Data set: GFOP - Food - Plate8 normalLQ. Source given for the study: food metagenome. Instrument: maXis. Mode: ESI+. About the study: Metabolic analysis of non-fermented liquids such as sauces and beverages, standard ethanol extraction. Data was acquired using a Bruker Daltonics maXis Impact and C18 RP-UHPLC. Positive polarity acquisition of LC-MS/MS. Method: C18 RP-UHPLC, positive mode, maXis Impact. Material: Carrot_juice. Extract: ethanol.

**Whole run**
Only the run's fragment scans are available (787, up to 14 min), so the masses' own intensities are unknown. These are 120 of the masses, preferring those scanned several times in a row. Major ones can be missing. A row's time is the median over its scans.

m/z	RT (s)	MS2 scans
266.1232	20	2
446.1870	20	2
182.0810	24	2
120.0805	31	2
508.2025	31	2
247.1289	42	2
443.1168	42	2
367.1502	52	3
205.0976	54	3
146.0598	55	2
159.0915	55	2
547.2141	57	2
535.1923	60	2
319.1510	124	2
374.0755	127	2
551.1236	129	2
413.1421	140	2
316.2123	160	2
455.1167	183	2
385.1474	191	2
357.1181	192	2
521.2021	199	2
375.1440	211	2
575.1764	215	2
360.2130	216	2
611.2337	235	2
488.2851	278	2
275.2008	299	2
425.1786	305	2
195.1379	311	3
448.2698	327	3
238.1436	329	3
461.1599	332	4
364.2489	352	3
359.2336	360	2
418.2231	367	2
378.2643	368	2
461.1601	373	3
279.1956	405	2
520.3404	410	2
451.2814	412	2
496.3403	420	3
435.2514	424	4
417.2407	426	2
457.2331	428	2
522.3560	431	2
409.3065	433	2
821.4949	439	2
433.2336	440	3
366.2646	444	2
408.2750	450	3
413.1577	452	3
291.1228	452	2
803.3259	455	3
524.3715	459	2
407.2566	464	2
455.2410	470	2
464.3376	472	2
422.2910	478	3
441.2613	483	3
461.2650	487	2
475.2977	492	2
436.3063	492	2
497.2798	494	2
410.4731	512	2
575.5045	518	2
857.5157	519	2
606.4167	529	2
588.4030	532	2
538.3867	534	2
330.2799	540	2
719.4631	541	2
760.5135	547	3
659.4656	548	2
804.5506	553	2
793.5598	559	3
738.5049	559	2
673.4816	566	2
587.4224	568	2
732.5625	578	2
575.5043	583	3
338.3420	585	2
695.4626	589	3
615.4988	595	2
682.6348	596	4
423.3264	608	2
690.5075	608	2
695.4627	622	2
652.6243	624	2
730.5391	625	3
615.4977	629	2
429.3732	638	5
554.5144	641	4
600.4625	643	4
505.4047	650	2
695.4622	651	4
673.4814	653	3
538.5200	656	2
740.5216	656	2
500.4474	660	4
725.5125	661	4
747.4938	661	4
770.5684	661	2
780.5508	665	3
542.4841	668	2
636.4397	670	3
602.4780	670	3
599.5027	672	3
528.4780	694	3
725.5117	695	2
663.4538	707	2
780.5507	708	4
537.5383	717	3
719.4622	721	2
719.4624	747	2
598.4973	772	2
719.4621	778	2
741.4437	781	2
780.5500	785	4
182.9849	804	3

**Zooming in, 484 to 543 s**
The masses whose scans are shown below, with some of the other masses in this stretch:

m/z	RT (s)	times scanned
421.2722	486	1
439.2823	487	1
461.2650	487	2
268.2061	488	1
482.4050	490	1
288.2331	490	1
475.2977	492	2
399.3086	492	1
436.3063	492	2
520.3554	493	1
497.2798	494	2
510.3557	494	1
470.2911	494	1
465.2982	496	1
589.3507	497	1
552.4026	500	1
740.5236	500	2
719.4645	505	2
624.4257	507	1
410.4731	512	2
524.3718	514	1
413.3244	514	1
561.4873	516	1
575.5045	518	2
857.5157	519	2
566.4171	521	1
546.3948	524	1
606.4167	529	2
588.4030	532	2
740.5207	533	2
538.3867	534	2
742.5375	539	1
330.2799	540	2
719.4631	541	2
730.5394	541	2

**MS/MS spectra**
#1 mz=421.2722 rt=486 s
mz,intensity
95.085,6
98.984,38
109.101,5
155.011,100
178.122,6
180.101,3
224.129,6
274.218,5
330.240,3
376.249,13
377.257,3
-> Ion C21H42O6P+, likely [M+H]+ of C21H41O6P; structure open.
Assigned peaks:
  95.085 C7H11+
  98.984 H4O4P+
  109.101 C8H13+
  155.011 C3H8O5P+

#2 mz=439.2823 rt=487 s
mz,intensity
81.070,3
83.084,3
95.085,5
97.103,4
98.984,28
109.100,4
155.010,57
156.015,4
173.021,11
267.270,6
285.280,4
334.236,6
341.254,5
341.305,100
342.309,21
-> Tentatively the lipid LPA 18:0 (C21H43O7P, [M+H]+).
Assigned peaks:
  95.085 C7H11+
  98.984 H4O4P+
  155.010 C3H8O5P+
  173.021 C3H10O6P+
  341.305 C21H41O3+ (loss of H3PO4)

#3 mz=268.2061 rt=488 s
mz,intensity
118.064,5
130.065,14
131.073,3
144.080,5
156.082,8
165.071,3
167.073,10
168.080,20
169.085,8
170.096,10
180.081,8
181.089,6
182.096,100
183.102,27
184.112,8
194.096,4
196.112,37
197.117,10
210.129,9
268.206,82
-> Ion C19H26N+, likely [M+H]+ of C19H25N; structure open.
Assigned peaks:
  118.064 C8H8N+
  130.065 C9H8N+
  144.080 C10H10N+
  168.080 C12H10N+
  170.096 C12H12N+ (loss of C7H14)
  182.096 C13H12N+ (loss of C6H14)
  184.112 C13H14N+ (loss of C6H12)
  196.112 C14H14N+ (loss of C5H12)
  268.206 C19H26N+ precursor

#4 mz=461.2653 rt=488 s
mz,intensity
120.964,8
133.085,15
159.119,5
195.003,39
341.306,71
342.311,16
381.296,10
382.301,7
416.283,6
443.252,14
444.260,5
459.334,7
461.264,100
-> Elutes with scan 2, and the two masses fit one molecule, C21H43O7P, as [M+H]+ there and [M+Na]+ here. The ion is then C21H43NaO7P+.

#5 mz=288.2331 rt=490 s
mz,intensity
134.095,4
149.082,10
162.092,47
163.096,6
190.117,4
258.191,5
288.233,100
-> Tentative formulas, best first: C19H30NO+ 0.45.

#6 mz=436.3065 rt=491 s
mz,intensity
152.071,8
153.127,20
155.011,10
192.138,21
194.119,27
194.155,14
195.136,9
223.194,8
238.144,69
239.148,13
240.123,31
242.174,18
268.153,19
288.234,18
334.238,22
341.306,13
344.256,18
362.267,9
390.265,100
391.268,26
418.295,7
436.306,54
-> Ion C25H42NO5+, likely [M+H]+ of C25H41NO5; structure open.
Assigned peaks:
  152.071 C8H10NO2+
  153.127 C10H17O+
  192.138 C12H18NO+
  194.155 C12H20NO+
  238.144 C13H20NO3+
  240.123 C12H18NO4+
  242.174 C13H24NO3+
  268.153 C14H22NO4+
  334.238 C20H32NO3+
  344.256 C22H34NO2+ (loss of C3H8O3)
  362.267 C22H36NO3+ (loss of C3H6O2)
  390.265 C23H36NO4+ (loss of C2H6O)
  418.295 C25H40NO4+ (loss of H2O)
  436.306 C25H42NO5+ precursor

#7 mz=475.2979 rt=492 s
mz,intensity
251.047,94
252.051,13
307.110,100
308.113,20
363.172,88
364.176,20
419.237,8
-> Ion C28H44O4P+, likely [M+H]+ of C28H43O4P; structure open. Class: Organic phosphoric acids and derivatives.
Assigned peaks:
  251.047 C12H12O4P+
  307.110 C16H20O4P+
  363.172 C20H28O4P+

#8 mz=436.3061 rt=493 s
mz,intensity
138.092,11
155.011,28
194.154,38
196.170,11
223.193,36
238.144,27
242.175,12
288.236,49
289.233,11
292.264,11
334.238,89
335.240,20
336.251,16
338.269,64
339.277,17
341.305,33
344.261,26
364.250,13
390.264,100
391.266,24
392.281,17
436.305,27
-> Best ion formula, uncertain: C25H42NO5+.
Assigned peaks:
  138.092 C8H12NO+
  194.154 C12H20NO+
  196.170 C12H22NO+
  238.144 C13H20NO3+
  242.175 C13H24NO3+
  292.264 C19H34NO+
  334.238 C20H32NO3+
  338.269 C20H36NO3+ (loss of C5H6O2)
  390.264 C23H36NO4+ (loss of C2H6O)
  436.305 C25H42NO5+ precursor

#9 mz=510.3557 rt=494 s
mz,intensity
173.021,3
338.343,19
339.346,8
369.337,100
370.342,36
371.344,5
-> lysophosphatidylethanolamine; LPE 20:0; C25H52NO7P; [M+H]+.
Assigned peaks:
  369.337 C23H45O3+

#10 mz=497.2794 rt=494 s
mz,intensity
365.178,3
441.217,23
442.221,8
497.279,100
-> Elutes with scan 7, and the two masses fit one molecule, C28H43O4P, as [M+H]+ there and [M+Na]+ here. So this ion is probably C28H43NaO4P+.
Assigned peaks:
  441.217 C24H35NaO4P+ (loss of C4H8)
  497.279 C28H43NaO4P+ precursor

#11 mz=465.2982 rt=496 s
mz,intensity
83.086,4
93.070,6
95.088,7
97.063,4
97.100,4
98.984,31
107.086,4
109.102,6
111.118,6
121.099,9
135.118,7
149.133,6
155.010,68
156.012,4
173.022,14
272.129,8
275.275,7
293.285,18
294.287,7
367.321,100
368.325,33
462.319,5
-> Probably LPA 20:1, C23H45O7P, as [M+H]+.
Assigned peaks:
  93.070 C7H9+
  98.984 H4O4P+
  107.086 C8H11+
  109.102 C8H13+
  149.133 C11H17+
  155.010 C3H8O5P+
  173.022 C3H10O6P+
  293.285 C20H37O+
  367.321 C23H43O3+ (loss of H3PO4)

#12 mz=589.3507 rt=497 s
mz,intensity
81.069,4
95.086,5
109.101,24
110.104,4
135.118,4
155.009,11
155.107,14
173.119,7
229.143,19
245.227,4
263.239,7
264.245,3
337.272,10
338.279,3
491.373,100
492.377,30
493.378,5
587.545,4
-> Tentatively the lipid PA 27:3;O (C30H53O9P, [M+H]+).
Assigned peaks:
  95.086 C7H11+
  109.101 C8H13+
  155.009 C3H8O5P+
  155.107 C9H15O2+
  229.143 C12H21O4+
  245.227 C18H29+
  491.373 C30H51O5+ (loss of H3PO4)

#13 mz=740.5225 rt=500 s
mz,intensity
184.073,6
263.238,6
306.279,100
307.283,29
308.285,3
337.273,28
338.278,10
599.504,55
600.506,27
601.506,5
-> The ion is C41H75NO8P+. Class: Glycerophospholipids.
Assigned peaks:
  184.073 C5H15NO4P+
  263.238 C18H31O+
  306.279 C20H36NO+
  337.273 C21H37O3+
  599.504 C39H67O4+

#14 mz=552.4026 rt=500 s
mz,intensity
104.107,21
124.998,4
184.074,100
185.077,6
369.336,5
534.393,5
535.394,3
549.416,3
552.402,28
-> LPC 20:0, C28H58NO7P, [M+H]+; lysophosphatidylcholine by its class-specific fragments. Branching and the place of the chain on the backbone are not determined.
Assigned peaks:
  104.107 C5H14NO+
  184.074 C5H15NO4P+
  369.336 C23H45O3+
  534.393 C28H57NO6P+ (loss of H2O)
  552.402 C28H59NO7P+ precursor

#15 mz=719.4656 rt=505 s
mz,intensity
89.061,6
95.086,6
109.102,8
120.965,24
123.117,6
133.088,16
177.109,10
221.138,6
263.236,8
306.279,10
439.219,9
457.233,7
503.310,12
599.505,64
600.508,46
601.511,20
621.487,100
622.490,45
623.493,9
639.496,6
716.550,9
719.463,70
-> Ion C39H69NaO8P+, likely [M+Na]+ of C39H69O8P; structure open. Class: Glycerophospholipids.
Assigned peaks:
  95.086 C7H11+
  109.102 C8H13+
  123.117 C9H15+
  263.236 C18H31O+
  503.310 C24H49NaO7P+
  621.487 C39H66NaO4+ (loss of H3PO4)
  639.496 C39H68NaO5+ (loss of HPO3)
  719.463 C39H69NaO8P+ precursor

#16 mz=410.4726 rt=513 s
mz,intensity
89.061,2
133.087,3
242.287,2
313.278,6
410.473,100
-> Best ion formula, uncertain: C28H60N+.

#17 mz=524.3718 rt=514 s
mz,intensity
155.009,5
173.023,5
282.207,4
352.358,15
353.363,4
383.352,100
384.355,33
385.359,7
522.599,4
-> [M+H]+ of LPE 21:0, C26H54NO7P (rule-based lipid annotation). The spectrum gives chain length, not branching or attachment site.
Assigned peaks:
  155.009 C3H8O5P+
  282.207 C16H28NO3+
  352.358 C23H46NO+
  383.352 C24H47O3+

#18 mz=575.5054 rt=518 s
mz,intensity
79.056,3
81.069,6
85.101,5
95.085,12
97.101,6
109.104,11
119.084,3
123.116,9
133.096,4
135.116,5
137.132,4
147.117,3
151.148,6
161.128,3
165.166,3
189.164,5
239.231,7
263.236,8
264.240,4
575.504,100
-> Best ion formula, uncertain: C37H67O4+.
Assigned peaks:
  81.069 C6H9+
  85.101 C6H13+
  95.085 C7H11+
  97.101 C7H13+
  123.116 C9H15+
  135.116 C10H15+
  137.132 C10H17+
  147.117 C11H15+
  151.148 C11H19+
  189.164 C14H21+
  263.236 C18H31O+
  575.504 C37H67O4+ precursor

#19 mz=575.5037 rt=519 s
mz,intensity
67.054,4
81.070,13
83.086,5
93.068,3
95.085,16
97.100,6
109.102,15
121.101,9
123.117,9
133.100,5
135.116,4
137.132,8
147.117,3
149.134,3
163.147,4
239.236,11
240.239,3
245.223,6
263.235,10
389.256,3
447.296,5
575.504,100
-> Ion C37H67O4+, likely [M+H-H2O]+ of C37H68O5; structure open. Class: Glycerolipids.
Assigned peaks:
  67.054 C5H7+
  81.070 C6H9+
  83.086 C6H11+
  95.085 C7H11+
  121.101 C9H13+
  123.117 C9H15+
  133.100 C10H13+
  137.132 C10H17+
  147.117 C11H15+
  239.236 C16H31O+
  575.504 C37H67O4+ precursor

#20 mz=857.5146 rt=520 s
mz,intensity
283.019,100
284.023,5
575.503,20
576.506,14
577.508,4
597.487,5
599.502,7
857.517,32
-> Ion C43H79NaO13P+, likely [M+Na]+ of C43H79O13P; structure open. Class: Glycerophospholipids.
Assigned peaks:
  283.019 C6H13NaO9P+
  857.517 C43H79NaO13P+ precursor

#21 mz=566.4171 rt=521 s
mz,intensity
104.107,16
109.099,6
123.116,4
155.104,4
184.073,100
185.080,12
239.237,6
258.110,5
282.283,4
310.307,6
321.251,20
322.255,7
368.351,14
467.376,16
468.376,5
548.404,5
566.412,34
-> Fragments are those of a lysophosphatidylcholine. Mass fits LPC 21:0, C29H60NO7P, as [M+H]+.
Assigned peaks:
  104.107 C5H14NO+
  123.116 C9H15+
  184.073 C5H15NO4P+
  185.080 C9H13O4+
  239.237 C16H31O+
  258.110 C8H21NO6P+
  368.351 C23H46NO2+
  548.404 C29H59NO6P+ (loss of H2O)
  566.412 C29H61NO7P+ precursor

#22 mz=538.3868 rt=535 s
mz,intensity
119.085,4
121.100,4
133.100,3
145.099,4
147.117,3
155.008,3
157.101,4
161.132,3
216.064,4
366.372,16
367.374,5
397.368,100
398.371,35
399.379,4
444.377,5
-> Fragments are those of a lysophosphatidylethanolamine. Mass fits LPE 22:0, C27H56NO7P, as [M+H]+.
Assigned peaks:
  119.085 C9H11+
  157.101 C12H13+
  366.372 C24H48NO+
  397.368 C25H49O3+

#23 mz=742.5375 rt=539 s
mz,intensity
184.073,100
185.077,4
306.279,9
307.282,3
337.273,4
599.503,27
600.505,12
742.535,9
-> The ion is C41H77NO8P+. Class: Glycerophospholipids.
Assigned peaks:
  184.073 C5H15NO4P+
  306.279 C20H36NO+
  337.273 C21H37O3+
  599.503 C39H67O4+
  742.535 C41H77NO8P+ precursor

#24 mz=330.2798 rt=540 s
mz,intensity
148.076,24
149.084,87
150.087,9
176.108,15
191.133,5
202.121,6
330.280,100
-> Tentative formulas, best first: C22H36NO+ 0.89. If right, neutral C22H35NO, [M+H]+. If C22H36NO+: fragments: 176.108 C11H14NO+, 148.076 C9H10NO+.

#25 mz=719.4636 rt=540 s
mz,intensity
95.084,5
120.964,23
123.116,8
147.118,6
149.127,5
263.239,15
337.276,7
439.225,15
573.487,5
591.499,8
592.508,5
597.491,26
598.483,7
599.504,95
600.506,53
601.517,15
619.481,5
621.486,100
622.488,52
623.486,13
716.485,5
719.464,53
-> The ion is C39H69NaO8P+. This ion alone may not settle the call.

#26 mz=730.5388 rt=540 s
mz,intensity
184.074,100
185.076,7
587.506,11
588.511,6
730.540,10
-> [M+H]+ of PC 32:2, C40H76NO8P (rule-based lipid annotation).
Assigned peaks:
  184.074 C5H15NO4P+
  588.511 C34H71NO4P+
  730.540 C40H77NO8P+ precursor

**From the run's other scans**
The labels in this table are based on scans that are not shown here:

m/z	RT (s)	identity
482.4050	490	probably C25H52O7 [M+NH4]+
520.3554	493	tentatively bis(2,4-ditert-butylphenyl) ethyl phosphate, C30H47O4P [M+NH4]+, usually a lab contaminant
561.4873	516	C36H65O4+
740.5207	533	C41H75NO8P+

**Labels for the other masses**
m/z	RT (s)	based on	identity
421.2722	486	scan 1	probably C21H41O6P [M+H]+
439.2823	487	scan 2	tentatively LPA 18:0, C21H43O7P [M+H]+
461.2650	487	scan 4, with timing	probably [M+Na]+ of the molecule that gives 439.2823 (tentatively LPA 18:0)
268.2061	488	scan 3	probably C19H25N [M+H]+
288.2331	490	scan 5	unknown
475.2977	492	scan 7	probably C28H43O4P [M+H]+
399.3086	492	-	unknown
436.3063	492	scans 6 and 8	probably C25H41NO5 [M+H]+
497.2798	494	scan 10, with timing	probably [M+Na]+ of the molecule that gives 475.2977 (C28H43O4P)
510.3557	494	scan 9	LPE 20:0, C25H52NO7P [M+H]+
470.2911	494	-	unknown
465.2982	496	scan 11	likely LPA 20:1, C23H45O7P [M+H]+
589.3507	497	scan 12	tentatively PA 27:3;O, C30H53O9P [M+H]+
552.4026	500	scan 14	LPC 20:0, C28H58NO7P [M+H]+
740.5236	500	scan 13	C41H75NO8P+
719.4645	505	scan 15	probably C39H69O8P [M+Na]+
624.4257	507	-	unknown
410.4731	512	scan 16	tentatively C28H60N+
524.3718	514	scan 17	LPE 21:0, C26H54NO7P [M+H]+
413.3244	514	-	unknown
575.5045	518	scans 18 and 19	probably C37H68O5 [M+H-H2O]+
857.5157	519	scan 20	probably C43H79O13P [M+Na]+
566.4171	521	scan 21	LPC 21:0, C29H60NO7P [M+H]+
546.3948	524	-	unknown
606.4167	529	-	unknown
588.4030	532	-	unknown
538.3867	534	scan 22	LPE 22:0, C27H56NO7P [M+H]+
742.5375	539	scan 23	C41H77NO8P+
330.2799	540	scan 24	unknown
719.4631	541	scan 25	probably C39H69NaO8P+
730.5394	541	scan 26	PC 32:2, C40H76NO8P [M+H]+

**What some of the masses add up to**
- At 487 s, 2 masses probably come from one molecule, tentatively LPA 18:0 (C21H43O7P): 439.2823 [M+H]+ and 461.2650 [M+Na]+.
- At 492 s, 2 masses probably come from one molecule, C28H43O4P: 475.2977 [M+H]+ and 497.2798 [M+Na]+.